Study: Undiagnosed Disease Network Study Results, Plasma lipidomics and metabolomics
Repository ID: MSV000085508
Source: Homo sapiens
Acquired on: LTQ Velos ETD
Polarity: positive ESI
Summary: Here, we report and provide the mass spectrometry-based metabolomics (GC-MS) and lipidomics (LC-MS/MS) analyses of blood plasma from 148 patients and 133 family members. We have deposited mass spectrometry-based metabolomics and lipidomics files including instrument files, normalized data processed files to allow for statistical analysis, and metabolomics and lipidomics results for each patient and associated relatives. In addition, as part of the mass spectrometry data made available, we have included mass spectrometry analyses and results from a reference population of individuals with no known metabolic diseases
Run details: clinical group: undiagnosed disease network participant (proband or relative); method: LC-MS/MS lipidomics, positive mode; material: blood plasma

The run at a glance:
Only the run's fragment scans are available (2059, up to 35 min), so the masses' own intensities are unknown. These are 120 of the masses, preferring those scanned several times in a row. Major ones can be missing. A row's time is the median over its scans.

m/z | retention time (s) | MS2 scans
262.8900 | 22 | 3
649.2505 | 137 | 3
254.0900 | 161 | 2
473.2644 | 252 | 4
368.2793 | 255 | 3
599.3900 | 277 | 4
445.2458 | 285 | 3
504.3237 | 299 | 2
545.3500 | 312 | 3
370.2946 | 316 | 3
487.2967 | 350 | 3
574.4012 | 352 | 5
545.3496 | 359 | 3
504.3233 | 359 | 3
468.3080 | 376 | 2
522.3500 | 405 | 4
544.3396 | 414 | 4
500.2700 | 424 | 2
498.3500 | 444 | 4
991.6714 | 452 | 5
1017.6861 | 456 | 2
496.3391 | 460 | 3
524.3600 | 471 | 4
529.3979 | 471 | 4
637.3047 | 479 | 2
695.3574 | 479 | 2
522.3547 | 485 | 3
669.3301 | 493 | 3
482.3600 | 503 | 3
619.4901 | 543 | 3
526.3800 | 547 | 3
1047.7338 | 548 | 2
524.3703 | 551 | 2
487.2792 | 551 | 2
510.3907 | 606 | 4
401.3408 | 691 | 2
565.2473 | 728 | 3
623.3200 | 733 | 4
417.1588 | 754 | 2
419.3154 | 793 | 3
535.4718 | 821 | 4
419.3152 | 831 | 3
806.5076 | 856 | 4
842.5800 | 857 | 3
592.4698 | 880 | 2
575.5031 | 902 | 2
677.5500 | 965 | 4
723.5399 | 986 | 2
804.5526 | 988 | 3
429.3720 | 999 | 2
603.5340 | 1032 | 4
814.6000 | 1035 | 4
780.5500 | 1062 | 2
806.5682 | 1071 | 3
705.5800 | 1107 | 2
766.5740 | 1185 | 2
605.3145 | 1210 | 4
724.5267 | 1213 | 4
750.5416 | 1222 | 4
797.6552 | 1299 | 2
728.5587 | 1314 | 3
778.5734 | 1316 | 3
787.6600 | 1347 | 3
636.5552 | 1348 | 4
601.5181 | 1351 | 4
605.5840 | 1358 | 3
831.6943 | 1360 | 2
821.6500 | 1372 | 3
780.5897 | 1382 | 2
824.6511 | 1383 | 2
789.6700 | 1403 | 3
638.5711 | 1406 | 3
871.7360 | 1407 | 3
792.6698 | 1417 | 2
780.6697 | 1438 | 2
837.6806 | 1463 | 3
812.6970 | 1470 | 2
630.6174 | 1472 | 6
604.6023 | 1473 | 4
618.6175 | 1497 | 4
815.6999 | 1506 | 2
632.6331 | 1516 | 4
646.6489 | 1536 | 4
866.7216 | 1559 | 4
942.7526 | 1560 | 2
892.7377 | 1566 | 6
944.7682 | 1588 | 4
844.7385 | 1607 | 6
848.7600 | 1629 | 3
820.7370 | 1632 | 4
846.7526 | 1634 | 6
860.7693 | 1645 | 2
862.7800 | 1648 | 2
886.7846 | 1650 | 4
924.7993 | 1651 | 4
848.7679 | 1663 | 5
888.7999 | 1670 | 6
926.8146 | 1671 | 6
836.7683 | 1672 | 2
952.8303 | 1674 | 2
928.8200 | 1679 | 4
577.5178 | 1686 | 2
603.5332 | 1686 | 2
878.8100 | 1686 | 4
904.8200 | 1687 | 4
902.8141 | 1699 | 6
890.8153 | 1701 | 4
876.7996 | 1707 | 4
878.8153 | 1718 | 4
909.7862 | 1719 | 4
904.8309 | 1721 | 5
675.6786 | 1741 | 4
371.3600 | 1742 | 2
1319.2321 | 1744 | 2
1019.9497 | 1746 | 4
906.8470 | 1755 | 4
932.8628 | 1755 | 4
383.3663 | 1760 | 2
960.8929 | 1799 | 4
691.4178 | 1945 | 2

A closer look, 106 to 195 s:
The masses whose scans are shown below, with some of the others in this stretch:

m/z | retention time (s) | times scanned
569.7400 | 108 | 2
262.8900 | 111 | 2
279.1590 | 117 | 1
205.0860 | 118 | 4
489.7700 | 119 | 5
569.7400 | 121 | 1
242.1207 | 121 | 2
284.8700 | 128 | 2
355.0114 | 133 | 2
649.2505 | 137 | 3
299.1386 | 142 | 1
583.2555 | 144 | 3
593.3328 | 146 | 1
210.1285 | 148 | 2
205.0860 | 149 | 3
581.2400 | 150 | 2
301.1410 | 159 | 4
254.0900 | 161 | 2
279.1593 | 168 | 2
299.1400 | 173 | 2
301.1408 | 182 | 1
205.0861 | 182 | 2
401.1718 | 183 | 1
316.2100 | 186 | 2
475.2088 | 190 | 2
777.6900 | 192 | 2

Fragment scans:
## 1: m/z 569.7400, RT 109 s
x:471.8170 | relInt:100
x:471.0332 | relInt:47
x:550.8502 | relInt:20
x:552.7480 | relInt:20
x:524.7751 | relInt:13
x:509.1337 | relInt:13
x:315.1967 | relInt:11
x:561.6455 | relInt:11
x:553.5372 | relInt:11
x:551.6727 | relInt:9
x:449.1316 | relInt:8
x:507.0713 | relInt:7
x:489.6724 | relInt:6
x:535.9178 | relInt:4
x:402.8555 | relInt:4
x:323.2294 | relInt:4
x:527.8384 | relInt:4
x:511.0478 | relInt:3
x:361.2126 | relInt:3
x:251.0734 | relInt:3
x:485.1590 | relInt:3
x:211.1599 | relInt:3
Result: Likely inorganic or metal-containing ion. A better scan would help confirm this. Confidence 0.78.

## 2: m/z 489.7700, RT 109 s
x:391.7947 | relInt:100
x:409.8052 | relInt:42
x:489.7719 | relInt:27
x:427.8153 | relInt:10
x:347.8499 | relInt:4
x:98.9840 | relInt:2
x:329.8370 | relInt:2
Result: Likely inorganic or metal-containing ion. Confidence 0.80.

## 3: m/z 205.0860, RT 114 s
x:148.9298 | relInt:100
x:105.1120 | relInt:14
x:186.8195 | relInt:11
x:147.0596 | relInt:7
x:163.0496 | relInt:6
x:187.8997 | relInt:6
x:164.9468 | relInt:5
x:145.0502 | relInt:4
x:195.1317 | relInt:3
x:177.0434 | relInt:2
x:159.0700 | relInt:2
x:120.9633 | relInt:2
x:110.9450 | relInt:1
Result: Ion formula probably C12H13O3+. A better scan would help confirm this. Some main peaks are unassigned, so the spectrum may be mixed.

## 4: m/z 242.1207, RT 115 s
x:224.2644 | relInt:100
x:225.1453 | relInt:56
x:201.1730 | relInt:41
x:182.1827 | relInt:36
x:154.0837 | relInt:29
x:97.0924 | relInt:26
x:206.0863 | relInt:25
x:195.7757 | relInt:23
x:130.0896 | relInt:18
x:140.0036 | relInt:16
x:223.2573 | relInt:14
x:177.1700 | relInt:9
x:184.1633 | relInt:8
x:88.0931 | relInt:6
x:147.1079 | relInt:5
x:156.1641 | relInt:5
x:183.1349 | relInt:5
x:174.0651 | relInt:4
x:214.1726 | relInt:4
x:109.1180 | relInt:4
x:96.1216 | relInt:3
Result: Ion formula probably C12H20NO2S+. A better scan would help confirm this. Some main peaks are unassigned, so the spectrum may be mixed.

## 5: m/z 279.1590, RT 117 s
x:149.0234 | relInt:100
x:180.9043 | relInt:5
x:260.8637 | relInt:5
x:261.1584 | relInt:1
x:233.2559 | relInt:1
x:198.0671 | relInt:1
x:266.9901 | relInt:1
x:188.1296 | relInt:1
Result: C16H23O4+; most likely C16H22O4 as [M+H]+. No structure assigned. Confidence 0.87.
Assigned peaks:
- 149.0234 C8H5O3+

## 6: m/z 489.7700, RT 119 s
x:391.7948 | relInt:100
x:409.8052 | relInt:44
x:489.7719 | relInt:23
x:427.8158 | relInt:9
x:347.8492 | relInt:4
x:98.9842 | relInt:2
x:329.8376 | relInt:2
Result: Likely inorganic or metal-containing ion. Confidence 0.80.

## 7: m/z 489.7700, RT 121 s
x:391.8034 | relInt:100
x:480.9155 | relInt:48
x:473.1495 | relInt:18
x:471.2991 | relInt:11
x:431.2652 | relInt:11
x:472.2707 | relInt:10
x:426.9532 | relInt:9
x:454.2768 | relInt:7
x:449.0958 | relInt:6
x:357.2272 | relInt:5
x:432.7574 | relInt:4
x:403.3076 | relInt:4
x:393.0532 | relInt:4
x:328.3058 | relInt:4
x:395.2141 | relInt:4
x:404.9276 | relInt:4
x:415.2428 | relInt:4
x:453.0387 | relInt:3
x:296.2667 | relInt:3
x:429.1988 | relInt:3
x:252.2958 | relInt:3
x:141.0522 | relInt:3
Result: Likely inorganic or metal-containing ion. A better scan would help confirm this. Confidence 0.78.

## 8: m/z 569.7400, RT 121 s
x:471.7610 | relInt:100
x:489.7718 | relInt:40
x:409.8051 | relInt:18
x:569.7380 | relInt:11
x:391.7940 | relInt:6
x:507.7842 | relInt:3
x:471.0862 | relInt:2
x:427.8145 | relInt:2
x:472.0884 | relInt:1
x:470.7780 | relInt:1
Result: Likely inorganic or metal-containing ion. Confidence 0.80.

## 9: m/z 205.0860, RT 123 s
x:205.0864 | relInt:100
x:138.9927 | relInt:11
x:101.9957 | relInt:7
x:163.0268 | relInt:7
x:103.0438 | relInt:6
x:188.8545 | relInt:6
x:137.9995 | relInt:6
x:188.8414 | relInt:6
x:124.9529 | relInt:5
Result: Ion formula probably C12H13O3+. A better scan would help confirm this.

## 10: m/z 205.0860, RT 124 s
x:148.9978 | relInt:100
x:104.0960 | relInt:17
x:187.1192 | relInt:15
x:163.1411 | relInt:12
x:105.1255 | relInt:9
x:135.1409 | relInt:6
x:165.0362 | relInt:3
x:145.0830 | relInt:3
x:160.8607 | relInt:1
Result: Ion formula probably C12H13O3+. A better scan would help confirm this. Some main peaks are unassigned, so the spectrum may be mixed.

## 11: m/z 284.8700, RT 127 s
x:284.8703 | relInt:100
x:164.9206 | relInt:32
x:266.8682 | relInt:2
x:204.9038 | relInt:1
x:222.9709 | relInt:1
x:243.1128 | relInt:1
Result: Likely inorganic or metal-containing ion. Confidence 0.65.

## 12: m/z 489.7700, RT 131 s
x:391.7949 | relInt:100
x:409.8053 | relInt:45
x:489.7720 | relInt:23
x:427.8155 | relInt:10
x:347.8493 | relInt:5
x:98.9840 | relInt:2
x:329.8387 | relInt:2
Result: Likely inorganic or metal-containing ion. Confidence 0.80.

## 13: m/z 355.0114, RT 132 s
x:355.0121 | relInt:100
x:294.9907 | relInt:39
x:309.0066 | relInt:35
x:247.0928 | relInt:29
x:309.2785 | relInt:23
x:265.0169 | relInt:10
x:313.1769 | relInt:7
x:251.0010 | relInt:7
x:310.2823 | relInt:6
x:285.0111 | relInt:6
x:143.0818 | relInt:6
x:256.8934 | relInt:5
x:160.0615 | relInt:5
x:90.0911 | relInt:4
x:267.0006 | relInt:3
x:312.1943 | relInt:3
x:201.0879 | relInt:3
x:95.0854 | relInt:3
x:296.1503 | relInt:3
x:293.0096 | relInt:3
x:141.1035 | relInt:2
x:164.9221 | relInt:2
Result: Losses from the precursor: CH2O2 to 309.0066, C2H4O2 to 294.9907. Small ions: 143.0818 C6H11N2O2+, 95.0854 C7H11+, 90.0911 C4H12NO+.

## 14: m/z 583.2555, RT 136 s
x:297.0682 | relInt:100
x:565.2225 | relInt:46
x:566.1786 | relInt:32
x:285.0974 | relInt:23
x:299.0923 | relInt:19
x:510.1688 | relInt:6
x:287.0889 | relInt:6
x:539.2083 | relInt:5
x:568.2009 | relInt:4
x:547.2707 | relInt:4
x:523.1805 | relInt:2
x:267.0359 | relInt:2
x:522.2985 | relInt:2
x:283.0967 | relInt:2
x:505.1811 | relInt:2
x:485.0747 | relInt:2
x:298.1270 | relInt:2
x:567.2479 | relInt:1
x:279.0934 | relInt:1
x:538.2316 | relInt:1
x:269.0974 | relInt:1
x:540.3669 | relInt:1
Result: Ion formula probably C33H35N4O6+. A better scan would help confirm this.

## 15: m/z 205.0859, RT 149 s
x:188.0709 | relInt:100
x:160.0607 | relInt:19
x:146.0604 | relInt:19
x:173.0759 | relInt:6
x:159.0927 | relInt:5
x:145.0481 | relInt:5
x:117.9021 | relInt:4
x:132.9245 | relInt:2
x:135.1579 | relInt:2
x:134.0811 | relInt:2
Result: Ion formula probably C12H13O3+. Possibly formed in the source. Some main peaks are unassigned, so the spectrum may be mixed.

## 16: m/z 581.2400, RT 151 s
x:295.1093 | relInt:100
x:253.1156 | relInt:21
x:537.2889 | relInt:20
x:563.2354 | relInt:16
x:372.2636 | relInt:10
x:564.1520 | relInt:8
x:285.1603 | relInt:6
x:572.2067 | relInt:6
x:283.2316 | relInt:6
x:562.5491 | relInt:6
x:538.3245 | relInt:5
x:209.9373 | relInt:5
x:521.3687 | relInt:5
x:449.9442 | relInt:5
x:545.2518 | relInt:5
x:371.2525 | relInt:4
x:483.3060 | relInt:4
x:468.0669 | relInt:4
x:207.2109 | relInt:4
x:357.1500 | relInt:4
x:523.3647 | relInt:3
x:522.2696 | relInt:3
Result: Ion formula probably C33H33N4O6+. A better scan would help confirm this.

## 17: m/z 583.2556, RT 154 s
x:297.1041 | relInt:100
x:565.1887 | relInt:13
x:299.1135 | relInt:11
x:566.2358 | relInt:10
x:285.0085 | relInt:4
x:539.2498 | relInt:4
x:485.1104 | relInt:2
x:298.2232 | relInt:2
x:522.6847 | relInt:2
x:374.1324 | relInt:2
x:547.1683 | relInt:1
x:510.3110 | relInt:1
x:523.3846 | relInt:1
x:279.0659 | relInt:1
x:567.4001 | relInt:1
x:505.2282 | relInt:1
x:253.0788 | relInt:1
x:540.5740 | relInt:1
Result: Ion formula probably C33H35N4O6+. A better scan would help confirm this.

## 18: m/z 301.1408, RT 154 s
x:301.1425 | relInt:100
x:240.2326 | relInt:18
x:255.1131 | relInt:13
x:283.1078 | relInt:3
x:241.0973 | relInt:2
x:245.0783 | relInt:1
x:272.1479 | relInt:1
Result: Composition C16H22NaO4+; not identified further. Another ion of the same compound would help confirm this.

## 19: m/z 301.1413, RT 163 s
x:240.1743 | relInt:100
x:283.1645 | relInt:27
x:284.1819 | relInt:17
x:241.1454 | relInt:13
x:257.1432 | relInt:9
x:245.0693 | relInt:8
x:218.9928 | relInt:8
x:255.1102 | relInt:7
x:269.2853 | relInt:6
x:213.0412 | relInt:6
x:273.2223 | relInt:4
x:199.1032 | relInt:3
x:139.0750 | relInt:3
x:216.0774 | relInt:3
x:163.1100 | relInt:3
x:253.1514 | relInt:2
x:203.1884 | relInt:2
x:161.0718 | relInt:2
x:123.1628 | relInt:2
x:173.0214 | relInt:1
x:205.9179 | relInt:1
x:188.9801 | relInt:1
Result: Composition C16H22NaO4+; not identified further. Another ion of the same compound would help confirm this. Some main peaks are unassigned, so the spectrum may be mixed.

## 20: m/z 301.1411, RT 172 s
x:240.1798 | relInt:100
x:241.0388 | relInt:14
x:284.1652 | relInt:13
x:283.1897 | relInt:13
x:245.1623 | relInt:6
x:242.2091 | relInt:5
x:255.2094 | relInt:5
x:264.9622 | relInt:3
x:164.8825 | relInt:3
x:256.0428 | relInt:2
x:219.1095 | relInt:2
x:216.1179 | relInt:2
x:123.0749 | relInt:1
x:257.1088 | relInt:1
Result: Ion formula probably C16H22NaO4+. A better scan would help confirm this. Some main peaks are unassigned, so the spectrum may be mixed.

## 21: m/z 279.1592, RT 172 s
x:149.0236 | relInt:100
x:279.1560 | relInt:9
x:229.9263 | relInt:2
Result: C16H23O4+; most likely C16H22O4 as [M+H]+. No structure assigned. Confidence 0.77. Likely class: Benzene and substituted derivatives.
Assigned peaks:
- 279.1560 C16H23O4+ (precursor)
- 149.0236 C8H5O3+
Ranked candidates for C16H22O4 [M+H]+:
- Dibutyl phthalate, CCCCOC(=O)c1ccccc1C(=O)OCCCC (27%)
- Diisobutyl phthalate, CC(C)COC(=O)c1ccccc1C(=O)OCC(C)C (5%)
- Octyl hydrogen phthalate, CCCCCCCCOC(=O)c1ccccc1C(=O)O (5%)
- none of these (63%)

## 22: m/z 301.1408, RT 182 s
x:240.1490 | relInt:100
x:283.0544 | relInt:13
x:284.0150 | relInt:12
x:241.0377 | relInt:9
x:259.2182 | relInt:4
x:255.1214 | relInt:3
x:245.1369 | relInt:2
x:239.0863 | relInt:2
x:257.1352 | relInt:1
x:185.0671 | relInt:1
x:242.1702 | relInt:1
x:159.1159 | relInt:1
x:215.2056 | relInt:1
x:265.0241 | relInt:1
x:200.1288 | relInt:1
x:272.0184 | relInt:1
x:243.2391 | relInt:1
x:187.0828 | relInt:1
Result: Ion formula probably C16H22NaO4+. A better scan would help confirm this. Confidence 0.70.
Assigned peaks:
- 240.1490 C15H21NaO+•

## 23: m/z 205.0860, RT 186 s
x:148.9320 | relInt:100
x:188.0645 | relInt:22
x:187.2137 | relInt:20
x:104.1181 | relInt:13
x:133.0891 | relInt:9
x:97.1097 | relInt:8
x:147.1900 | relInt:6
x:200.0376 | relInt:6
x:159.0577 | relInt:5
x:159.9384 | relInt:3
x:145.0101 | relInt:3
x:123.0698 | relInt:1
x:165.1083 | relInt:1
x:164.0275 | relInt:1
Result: Ion formula probably C12H13O3+. A better scan would help confirm this. Some main peaks are unassigned, so the spectrum may be mixed.

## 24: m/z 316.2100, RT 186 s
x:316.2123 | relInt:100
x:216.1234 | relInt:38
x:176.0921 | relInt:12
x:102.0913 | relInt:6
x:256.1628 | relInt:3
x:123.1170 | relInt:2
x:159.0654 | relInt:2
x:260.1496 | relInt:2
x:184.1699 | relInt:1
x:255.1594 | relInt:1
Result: Tentatively COC(=O)CCC(=O)OCCN1C(C)(C)CC(O)CC1(C)C (C16H29NO5, [M+H]+). Confidence 0.64.
Assigned peaks:
- 316.2123 C16H30NO5+ (precursor)
- 260.1496 C12H22NO5+ (loss of C4H8)
- 216.1234 C10H18NO4+
- 176.0921 C7H14NO4+
- 159.0654 C7H11O4+
- 123.1170 C9H15+
- 102.0913 C5H12NO+
Ranked candidates for C16H29NO5 [M+H]+:
- COC(=O)CCC(=O)OCCN1C(C)(C)CC(O)CC1(C)C (64%)
- C=C(CC(=O)OC)OOCCN1C(C)(C)CC(O)CC1(C)C (6%)
- COC(=O)CCC(=O)OCCN1C(C)(C)CCC(O)C1(C)C (3%)
- none of these (27%)

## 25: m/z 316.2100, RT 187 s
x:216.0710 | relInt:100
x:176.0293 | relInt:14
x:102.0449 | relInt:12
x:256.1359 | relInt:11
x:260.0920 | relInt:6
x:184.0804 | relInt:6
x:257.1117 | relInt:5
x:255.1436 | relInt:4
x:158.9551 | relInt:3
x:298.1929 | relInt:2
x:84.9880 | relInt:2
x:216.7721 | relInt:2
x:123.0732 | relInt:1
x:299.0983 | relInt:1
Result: Composition C16H30NO5+; not identified further. A better scan would help confirm this. Some main peaks are unassigned, so the spectrum may be mixed.

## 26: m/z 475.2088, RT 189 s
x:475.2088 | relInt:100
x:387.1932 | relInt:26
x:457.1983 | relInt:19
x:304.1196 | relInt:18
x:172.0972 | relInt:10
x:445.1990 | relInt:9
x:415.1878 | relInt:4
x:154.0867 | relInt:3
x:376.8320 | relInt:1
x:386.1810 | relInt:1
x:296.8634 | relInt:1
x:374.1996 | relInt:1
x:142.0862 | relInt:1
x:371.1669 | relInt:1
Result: Ion formula probably C25H27N6O4+. Confidence 0.56.
Assigned peaks:
- 475.2088 C25H27N6O4+ (precursor)
- 457.1983 C25H25N6O3+ (loss of H2O)
- 445.1990 C24H25N6O3+ (loss of CH2O)
- 415.1878 C23H23N6O2+ (loss of C2H4O2)
- 387.1932 C22H23N6O+ (loss of C3H4O3)
- 386.1810 C19H24N5O4+ (loss of C6H3N)
- 304.1196 C17H14N5O+
- 172.0972 C8H14NO3+
- 154.0867 C8H12NO2+
Ranked candidates for C25H26N6O4 [M+H]+:
- CCC(=O)NCC(CCC(=O)O)n1nc(-c2ccc(Oc3ccccc3)cc2)c2c(N)ncnc21 (in silico) (8%)
- C=CC(=O)NCC(C(O)CCO)n1nc(-c2ccc(Oc3ccccc3)cc2)c2c(N)ncnc21 (in silico) (6%)
- none of these (86%)

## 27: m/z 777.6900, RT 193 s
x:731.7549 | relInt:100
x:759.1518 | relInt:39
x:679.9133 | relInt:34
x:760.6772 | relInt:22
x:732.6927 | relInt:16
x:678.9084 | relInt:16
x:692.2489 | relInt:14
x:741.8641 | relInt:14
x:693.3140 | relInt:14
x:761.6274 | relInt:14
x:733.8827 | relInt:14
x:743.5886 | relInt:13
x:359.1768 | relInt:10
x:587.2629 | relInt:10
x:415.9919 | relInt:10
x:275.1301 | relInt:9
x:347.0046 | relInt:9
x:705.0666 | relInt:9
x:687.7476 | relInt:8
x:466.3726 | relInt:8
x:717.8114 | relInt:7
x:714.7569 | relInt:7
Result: Ion formula probably C47H94NaO6+. A better scan would help confirm this. Some main peaks are unassigned, so the spectrum may be mixed.

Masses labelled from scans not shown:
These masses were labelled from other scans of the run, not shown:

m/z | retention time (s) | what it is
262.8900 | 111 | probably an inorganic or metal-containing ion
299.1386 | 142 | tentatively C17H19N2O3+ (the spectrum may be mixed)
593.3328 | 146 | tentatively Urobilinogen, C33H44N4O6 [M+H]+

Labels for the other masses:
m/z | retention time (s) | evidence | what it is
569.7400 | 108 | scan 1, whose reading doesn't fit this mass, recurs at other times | unassigned (perhaps background, or a peak's tail)
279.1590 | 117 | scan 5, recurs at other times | probably C16H22O4 [M+H]+ (perhaps background, or a peak's tail)
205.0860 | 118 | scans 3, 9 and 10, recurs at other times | tentatively C12H13O3+ (the spectrum may be mixed) (perhaps background, or a peak's tail)
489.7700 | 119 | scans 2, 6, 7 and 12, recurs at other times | probably an inorganic or metal-containing ion (perhaps background, or a peak's tail)
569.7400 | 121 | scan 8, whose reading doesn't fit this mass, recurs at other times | unassigned (perhaps background, or a peak's tail)
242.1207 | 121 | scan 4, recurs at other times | tentatively C12H20NO2S+ (the spectrum may be mixed) (perhaps background, or a peak's tail)
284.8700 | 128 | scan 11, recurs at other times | probably an inorganic or metal-containing ion (perhaps background, or a peak's tail)
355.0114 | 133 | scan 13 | unassigned
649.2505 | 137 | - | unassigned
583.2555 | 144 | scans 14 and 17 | tentatively C33H35N4O6+
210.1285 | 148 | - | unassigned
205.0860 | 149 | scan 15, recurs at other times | tentatively C12H13O3+ (the spectrum may be mixed) (perhaps background, or a peak's tail)
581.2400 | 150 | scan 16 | tentatively C33H33N4O6+
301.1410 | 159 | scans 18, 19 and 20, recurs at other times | probably C16H22NaO4+ (perhaps background, or a peak's tail)
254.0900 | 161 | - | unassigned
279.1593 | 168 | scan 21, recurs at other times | probably C16H22O4 [M+H]+ (perhaps background, or a peak's tail)
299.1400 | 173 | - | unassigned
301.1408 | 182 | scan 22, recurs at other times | tentatively C16H22NaO4+ (perhaps background, or a peak's tail)
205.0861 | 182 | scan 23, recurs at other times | tentatively C12H13O3+ (the spectrum may be mixed) (perhaps background, or a peak's tail)
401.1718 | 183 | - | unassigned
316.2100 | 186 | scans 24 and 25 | tentatively COC(=O)CCC(=O)OCCN1C(C)(C)CC(O)CC1(C)C, C16H29NO5 [M+H]+, usually a lab contaminant
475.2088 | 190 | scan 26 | tentatively C25H27N6O4+
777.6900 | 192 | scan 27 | tentatively C47H94NaO6+ (the spectrum may be mixed)